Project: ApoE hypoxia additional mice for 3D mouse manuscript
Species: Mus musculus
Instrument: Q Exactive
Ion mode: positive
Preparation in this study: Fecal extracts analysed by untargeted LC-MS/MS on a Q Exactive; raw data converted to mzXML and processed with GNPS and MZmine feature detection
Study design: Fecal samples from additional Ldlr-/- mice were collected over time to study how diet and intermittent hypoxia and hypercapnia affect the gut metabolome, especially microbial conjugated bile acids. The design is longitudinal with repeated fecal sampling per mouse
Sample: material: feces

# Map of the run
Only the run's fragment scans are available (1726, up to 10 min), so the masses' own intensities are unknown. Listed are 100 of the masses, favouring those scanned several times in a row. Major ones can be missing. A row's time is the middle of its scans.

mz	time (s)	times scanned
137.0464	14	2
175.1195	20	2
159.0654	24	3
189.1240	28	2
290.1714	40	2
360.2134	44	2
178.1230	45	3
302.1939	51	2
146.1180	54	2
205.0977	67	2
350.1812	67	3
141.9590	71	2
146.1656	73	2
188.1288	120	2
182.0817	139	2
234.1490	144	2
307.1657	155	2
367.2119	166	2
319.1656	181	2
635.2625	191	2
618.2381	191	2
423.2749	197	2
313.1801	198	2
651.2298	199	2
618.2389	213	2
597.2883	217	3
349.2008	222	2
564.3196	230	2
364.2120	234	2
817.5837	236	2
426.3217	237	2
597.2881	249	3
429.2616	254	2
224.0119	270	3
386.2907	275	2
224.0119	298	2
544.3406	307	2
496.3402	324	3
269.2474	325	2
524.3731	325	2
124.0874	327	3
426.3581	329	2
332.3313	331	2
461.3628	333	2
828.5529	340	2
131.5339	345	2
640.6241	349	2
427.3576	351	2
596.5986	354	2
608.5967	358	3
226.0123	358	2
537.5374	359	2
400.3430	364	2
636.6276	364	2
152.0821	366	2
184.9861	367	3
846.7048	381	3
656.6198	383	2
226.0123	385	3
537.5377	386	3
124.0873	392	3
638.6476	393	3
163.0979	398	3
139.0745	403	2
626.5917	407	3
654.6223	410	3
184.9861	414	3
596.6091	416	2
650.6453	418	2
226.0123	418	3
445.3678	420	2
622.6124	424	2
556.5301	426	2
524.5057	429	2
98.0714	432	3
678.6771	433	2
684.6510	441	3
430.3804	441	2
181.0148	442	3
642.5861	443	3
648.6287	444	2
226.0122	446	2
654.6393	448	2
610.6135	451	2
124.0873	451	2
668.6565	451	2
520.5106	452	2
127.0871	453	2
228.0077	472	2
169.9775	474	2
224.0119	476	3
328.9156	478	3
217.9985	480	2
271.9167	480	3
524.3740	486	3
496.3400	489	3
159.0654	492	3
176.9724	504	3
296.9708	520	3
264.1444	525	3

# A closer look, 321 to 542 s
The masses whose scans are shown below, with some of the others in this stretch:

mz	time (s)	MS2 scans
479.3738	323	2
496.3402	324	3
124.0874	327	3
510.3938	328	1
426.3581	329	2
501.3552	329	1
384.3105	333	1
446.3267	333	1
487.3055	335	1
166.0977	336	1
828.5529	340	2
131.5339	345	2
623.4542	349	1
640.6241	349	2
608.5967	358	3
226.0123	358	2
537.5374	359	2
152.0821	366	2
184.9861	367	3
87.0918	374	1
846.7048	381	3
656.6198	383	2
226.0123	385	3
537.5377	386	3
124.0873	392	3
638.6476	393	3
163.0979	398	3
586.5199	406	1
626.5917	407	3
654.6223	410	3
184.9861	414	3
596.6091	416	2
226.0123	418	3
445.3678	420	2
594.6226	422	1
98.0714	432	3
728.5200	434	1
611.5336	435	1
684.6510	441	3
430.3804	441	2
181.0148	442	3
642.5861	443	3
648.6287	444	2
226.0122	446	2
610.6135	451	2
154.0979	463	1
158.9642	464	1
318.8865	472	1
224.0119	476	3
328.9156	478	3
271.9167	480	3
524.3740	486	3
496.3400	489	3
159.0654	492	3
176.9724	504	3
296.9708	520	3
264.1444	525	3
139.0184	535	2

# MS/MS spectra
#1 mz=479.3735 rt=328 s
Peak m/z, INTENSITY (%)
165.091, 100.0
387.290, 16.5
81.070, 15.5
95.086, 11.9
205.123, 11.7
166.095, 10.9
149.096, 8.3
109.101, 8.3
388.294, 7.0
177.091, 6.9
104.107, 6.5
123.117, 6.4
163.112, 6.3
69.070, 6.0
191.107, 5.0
Likely formula C29H50O5 ([M+H]+, ion C29H51O5+). (p = 0.98). Likely class: Prenol lipids.
Assigned peaks: 69.070: C5H9+; 81.070: C6H9+; 95.086: C7H11+; 109.101: C8H13+; 123.117: C9H15+; 149.096: C10H13O+; 163.112: C11H15O+; 165.091: C10H13O2+; 177.091: C11H13O2+; 191.107: C12H15O2+; 205.123: C13H17O2+

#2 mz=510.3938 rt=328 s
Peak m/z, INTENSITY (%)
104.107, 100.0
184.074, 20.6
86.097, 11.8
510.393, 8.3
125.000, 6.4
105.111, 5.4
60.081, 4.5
[M+H]+ of LPC O-18:0, C26H56NO6P; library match, given at the level the spectrum supports. Compound class: ether lysophosphatidylcholine.
Assigned peaks: 60.081: C3H10N+; 86.097: C5H12N+; 104.107: C5H14NO+; 125.000: C2H6O4P+; 184.074: C5H15NO4P+; 510.393: C26H57NO6P+ (precursor)

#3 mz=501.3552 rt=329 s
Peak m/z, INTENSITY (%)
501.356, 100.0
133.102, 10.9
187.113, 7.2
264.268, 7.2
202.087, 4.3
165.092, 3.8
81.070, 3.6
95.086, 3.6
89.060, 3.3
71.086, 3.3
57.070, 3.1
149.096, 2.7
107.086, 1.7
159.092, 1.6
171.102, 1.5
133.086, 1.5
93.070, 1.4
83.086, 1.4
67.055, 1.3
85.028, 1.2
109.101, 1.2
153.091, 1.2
Likely formula C29H50O5 ([M+Na]+, ion C29H50NaO5+). (p = 0.91). Likely class: Prenol lipids. This ion alone may not settle the call.
Assigned peaks: 57.070: C4H9+; 67.055: C5H7+; 71.086: C5H11+; 81.070: C6H9+; 83.086: C6H11+; 85.028: C4H5O2+; 93.070: C7H9+; 95.086: C7H11+; 107.086: C8H11+; 109.101: C8H13+; 133.102: C10H13+; 149.096: C10H13O+; 153.091: C9H13O2+; 165.092: C10H13O2+; 171.102: C9H15O3+; 187.113: C13H15O+; 501.356: C29H50NaO5+ (precursor)

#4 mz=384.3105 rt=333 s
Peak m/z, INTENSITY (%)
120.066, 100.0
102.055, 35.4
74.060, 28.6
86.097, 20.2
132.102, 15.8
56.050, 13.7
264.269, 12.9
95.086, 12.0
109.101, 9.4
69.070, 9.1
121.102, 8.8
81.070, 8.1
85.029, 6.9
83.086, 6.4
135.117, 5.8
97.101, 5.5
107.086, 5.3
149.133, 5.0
Tentative: FA 18:1 amide of threonine (C22H41NO4, [M+H]+). The isomer FA 18:1 amide of homoserine fits about as well.
Assigned peaks: 56.050: C3H6N+; 69.070: C5H9+; 74.060: C3H8NO+; 81.070: C6H9+; 83.086: C6H11+; 95.086: C7H11+; 97.101: C7H13+; 102.055: C4H8NO2+; 107.086: C8H11+; 109.101: C8H13+; 120.066: C4H10NO3+; 121.102: C9H13+; 135.117: C10H15+; 149.133: C11H17+

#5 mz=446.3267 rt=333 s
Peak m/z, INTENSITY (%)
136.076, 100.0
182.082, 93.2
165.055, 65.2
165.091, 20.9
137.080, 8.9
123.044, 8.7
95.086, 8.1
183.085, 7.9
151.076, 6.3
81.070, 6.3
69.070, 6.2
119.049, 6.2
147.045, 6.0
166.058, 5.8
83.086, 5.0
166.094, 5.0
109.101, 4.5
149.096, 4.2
The ion is C27H44NO4+. (p = 1.00). Likely class: Carboxylic acids and derivatives.
Assigned peaks: 69.070: C5H9+; 81.070: C6H9+; 83.086: C6H11+; 95.086: C7H11+; 109.101: C8H13+; 119.049: C8H7O+; 123.044: C7H7O2+; 136.076: C8H10NO+; 147.045: C9H7O2+; 149.096: C10H13O+; 151.076: C9H11O2+; 165.055: C9H9O3+; 165.091: C10H13O2+; 182.082: C9H12NO3+

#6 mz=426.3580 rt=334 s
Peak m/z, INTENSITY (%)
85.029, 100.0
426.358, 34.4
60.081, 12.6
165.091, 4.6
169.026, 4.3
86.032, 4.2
The ion is C25H48NO4+. (p = 1.00).
Assigned peaks: 60.081: C3H10N+; 85.029: C4H5O2+; 165.091: C10H13O2+; 426.358: C25H48NO4+ (precursor)

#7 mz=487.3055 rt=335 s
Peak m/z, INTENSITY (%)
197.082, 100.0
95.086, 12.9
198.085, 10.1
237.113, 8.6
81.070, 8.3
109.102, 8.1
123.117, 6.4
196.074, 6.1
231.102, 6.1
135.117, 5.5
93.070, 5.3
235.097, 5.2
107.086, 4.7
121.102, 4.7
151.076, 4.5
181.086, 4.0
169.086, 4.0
The ion is C29H43O6+. (p = 1.00). Likely class: Prenol lipids.
Assigned peaks: 81.070: C6H9+; 93.070: C7H9+; 95.086: C7H11+; 107.086: C8H11+; 109.102: C8H13+; 121.102: C9H13+; 123.117: C9H15+; 135.117: C10H15+; 151.076: C9H11O2+; 169.086: C9H13O3+; 181.086: C10H13O3+; 197.082: C10H13O4+; 231.102: C14H15O3+; 235.097: C13H15O4+; 237.113: C13H17O4+

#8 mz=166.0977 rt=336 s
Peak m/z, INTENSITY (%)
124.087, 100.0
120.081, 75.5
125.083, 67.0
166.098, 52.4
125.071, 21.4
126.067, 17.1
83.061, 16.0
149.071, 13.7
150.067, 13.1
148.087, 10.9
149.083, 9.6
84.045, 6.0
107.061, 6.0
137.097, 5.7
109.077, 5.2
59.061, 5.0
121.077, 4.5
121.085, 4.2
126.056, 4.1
The ion is C8H12N3O+. (p = 0.96).
Assigned peaks: 59.061: C2H7N2+ (C6H5NO lost); 83.061: C4H7N2+ (C4H5NO lost); 84.045: C4H6NO+ (C4H6N2 lost); 107.061: C6H7N2+ (C2H5NO lost); 109.077: C6H9N2+ (C2H3NO lost); 121.077: C7H9N2+ (CH3NO lost); 124.087: C6H10N3+ (C2H2O lost); 125.071: C6H9N2O+ (C2H3N lost); 126.067: C5H8N3O+ (C3H4 lost); 148.087: C8H10N3+ (H2O lost); 149.071: C8H9N2O+ (NH3 lost); 150.067: C7H8N3O+ (CH4 lost); 166.098: C8H12N3O+ (precursor)

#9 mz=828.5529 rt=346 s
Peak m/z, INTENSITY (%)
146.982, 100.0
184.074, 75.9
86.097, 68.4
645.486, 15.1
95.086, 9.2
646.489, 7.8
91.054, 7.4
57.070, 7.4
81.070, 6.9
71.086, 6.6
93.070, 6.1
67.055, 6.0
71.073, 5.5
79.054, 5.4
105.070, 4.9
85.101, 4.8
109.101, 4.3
Likely formula C46H80NO8P ([M+Na]+, ion C46H80NNaO8P+). (p = 0.84). Likely class: Glycerophospholipids.
Assigned peaks: 57.070: C4H9+; 67.055: C5H7+; 71.086: C5H11+; 79.054: C6H7+; 81.070: C6H9+; 85.101: C6H13+; 86.097: C5H12N+; 91.054: C7H7+; 93.070: C7H9+; 95.086: C7H11+; 105.070: C8H9+; 109.101: C8H13+; 146.982: C2H5NaO4P+

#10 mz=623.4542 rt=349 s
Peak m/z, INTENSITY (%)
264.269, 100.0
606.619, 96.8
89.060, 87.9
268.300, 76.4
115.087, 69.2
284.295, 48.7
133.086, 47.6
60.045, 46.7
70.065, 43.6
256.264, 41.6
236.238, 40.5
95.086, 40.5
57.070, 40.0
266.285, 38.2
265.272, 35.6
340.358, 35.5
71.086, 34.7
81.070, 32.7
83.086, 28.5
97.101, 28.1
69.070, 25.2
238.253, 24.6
By mass alone: 133.086 C6H13O3+, 115.087 C5H11N2O+, 97.101 C7H13+, 95.086 C7H11+, 89.060 C4H9O2+, 83.086 C6H11+, 81.070 C6H9+, 71.086 C5H11+, 70.065 C4H8N+, 69.070 C5H9+, 60.045 C2H6NO+, 57.070 C4H9+.

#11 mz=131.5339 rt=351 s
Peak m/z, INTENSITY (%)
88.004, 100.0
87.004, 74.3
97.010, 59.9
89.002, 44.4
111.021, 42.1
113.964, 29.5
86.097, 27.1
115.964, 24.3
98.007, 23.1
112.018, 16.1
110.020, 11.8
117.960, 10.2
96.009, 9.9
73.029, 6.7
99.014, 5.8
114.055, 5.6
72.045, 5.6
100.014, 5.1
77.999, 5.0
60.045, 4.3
No confident match or formula.

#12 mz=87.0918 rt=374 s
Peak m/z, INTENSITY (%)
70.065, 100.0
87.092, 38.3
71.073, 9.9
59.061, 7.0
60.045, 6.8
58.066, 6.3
[M+H]+ of C4H10N2; best candidate, uncertain: Piperazine, C1CNCCN1. (p = 0.70).
Assigned peaks: 58.066: C3H8N+ (CH3N lost); 59.061: C2H7N2+ (C2H4 lost); 70.065: C4H8N+ (NH3 lost); 87.092: C4H11N2+ (precursor)
Chance of each structure for C4H10N2 [M+H]+: 0.70 Piperazine, C1CNCCN1; 0.04 pyrrolidin-3-amine, NC1CCNC1; 0.26 other

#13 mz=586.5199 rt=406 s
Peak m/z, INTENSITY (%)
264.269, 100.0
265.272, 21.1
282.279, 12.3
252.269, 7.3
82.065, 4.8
Tentatively the lipid Cer 38:5;O2 (C38H67NO3, [M+H]+). (p = 0.55).
Assigned peaks: 82.065: C5H8N+; 252.269: C17H34N+; 264.269: C18H34N+; 282.279: C18H36NO+

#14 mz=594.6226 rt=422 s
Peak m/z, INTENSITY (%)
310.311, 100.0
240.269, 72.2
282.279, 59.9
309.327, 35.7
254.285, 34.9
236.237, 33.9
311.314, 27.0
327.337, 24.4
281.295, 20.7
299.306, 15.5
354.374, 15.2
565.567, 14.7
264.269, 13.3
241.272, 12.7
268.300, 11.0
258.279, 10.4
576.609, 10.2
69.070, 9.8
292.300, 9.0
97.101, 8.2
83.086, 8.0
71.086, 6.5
By mass alone: 97.101 C7H13+, 83.086 C6H11+, 71.086 C5H11+, 69.070 C5H9+.

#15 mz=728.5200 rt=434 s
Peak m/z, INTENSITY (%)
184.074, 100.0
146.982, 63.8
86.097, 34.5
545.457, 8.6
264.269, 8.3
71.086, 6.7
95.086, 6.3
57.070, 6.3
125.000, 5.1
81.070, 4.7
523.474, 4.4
Ion formula probably C38H76NNaO8P+. (p = 0.87). Likely class: Glycerophospholipids.
Assigned peaks: 57.070: C4H9+; 71.086: C5H11+; 81.070: C6H9+; 86.097: C5H12N+; 95.086: C7H11+; 146.982: C2H5NaO4P+; 264.269: C18H34N+; 523.474: C33H63O4+

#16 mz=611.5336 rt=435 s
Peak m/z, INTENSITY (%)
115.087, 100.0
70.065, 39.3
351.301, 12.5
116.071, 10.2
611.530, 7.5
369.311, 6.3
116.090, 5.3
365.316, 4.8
Tentatively 5-amino-2-(9-tridecanoyloxyoctadecanoylamino)pentanoic acid, CCCCCCCCCCCCC(=O)OC(CCCCCCCCC)CCCCCCCC(=O)NC(CCCN)C(=O)O or a related isomer (C36H70N2O5, [M+H]+). (p = 0.52).
Assigned peaks: 70.065: C4H8N+; 115.087: C5H11N2O+; 116.071: C5H10NO2+; 351.301: C21H39N2O2+; 365.316: C22H41N2O2+; 369.311: C21H41N2O3+

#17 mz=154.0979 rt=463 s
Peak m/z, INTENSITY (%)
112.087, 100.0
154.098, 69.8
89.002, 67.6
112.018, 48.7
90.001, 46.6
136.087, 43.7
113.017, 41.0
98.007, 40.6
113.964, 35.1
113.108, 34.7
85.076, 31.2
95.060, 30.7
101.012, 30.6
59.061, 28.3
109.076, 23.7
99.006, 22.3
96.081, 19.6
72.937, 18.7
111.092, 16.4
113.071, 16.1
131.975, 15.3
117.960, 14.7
Tentatively N-Acetylhistamine, CC(=O)NCCc1c[nH]cn1 or a related isomer (C7H11N3O, [M+H]+).

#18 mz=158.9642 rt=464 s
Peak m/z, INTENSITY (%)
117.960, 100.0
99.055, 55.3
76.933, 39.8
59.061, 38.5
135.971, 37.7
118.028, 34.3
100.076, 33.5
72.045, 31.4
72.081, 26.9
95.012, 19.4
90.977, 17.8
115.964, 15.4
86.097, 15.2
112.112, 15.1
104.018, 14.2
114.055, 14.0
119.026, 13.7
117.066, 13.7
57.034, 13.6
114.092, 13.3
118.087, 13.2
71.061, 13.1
No annotation.

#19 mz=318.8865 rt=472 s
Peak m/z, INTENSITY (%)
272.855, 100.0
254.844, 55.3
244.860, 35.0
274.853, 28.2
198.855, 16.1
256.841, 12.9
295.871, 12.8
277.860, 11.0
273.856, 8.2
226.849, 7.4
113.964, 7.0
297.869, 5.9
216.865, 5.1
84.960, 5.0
Reads as inorganic or metal-containing ion. (p = 0.80)

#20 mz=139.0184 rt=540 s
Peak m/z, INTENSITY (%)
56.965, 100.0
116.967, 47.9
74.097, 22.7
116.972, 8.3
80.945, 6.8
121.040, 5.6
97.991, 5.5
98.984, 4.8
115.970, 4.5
Probably not a sample metabolite as such: calcium adduct ion, CaC4H7N2O+. (p = 0.55)

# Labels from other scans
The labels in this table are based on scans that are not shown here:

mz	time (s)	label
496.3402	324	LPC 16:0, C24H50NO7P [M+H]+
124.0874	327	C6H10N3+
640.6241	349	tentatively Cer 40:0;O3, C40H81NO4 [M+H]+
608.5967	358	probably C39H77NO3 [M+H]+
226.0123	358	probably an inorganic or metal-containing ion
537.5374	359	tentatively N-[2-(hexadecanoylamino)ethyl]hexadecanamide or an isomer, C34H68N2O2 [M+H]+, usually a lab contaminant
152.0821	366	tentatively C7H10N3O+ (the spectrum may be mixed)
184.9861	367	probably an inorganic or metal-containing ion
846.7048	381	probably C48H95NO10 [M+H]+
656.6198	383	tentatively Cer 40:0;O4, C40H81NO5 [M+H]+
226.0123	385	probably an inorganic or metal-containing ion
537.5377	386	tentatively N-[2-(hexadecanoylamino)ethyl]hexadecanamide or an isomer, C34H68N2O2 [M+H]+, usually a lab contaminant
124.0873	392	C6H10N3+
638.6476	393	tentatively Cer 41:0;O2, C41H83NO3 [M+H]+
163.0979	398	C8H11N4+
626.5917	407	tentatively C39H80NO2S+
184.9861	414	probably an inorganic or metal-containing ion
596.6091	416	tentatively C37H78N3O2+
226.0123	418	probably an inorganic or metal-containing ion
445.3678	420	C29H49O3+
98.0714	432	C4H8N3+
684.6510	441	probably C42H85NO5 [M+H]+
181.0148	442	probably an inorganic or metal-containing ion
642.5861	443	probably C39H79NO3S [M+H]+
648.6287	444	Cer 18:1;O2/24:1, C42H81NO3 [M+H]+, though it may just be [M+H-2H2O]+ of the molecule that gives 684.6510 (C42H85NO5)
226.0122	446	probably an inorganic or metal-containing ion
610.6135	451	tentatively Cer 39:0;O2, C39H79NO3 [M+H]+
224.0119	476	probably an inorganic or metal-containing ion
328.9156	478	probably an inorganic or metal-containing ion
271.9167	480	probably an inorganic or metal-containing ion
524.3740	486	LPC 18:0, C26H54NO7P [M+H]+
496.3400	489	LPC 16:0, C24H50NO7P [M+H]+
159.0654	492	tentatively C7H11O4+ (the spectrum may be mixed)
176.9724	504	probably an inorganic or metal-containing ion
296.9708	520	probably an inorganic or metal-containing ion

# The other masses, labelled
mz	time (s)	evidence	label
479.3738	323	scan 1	probably C29H50O5 [M+H]+
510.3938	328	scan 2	putatively LPC O-18:0, C26H56NO6P [M+H]+
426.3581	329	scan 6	C25H48NO4+
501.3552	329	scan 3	probably C29H50O5 [M+Na]+
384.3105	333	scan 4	tentatively FA 18:1 amide of threonine or an isomer, C22H41NO4 [M+H]+
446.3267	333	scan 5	C27H44NO4+
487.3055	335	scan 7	C29H43O6+
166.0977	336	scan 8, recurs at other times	C8H12N3O+ (perhaps background, or a peak's tail)
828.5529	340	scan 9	probably C46H80NO8P [M+Na]+
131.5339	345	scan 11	not assigned
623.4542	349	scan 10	not assigned
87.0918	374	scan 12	tentatively Piperazine, C4H10N2 [M+H]+
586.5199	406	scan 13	tentatively Cer 38:5;O2, C38H67NO3 [M+H]+
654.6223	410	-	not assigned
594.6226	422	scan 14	not assigned
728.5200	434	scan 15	tentatively C38H76NNaO8P+
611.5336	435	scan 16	tentatively 5-amino-2-(9-tridecanoyloxyoctadecanoylamino)pentanoic acid or an isomer, C36H70N2O5 [M+H]+
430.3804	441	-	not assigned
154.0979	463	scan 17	tentatively N-Acetylhistamine or an isomer, C7H11N3O [M+H]+
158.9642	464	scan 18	not assigned
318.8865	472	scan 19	probably an inorganic or metal-containing ion
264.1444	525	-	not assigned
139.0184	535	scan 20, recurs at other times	probably a calcium adduct ion (perhaps background, or a peak's tail)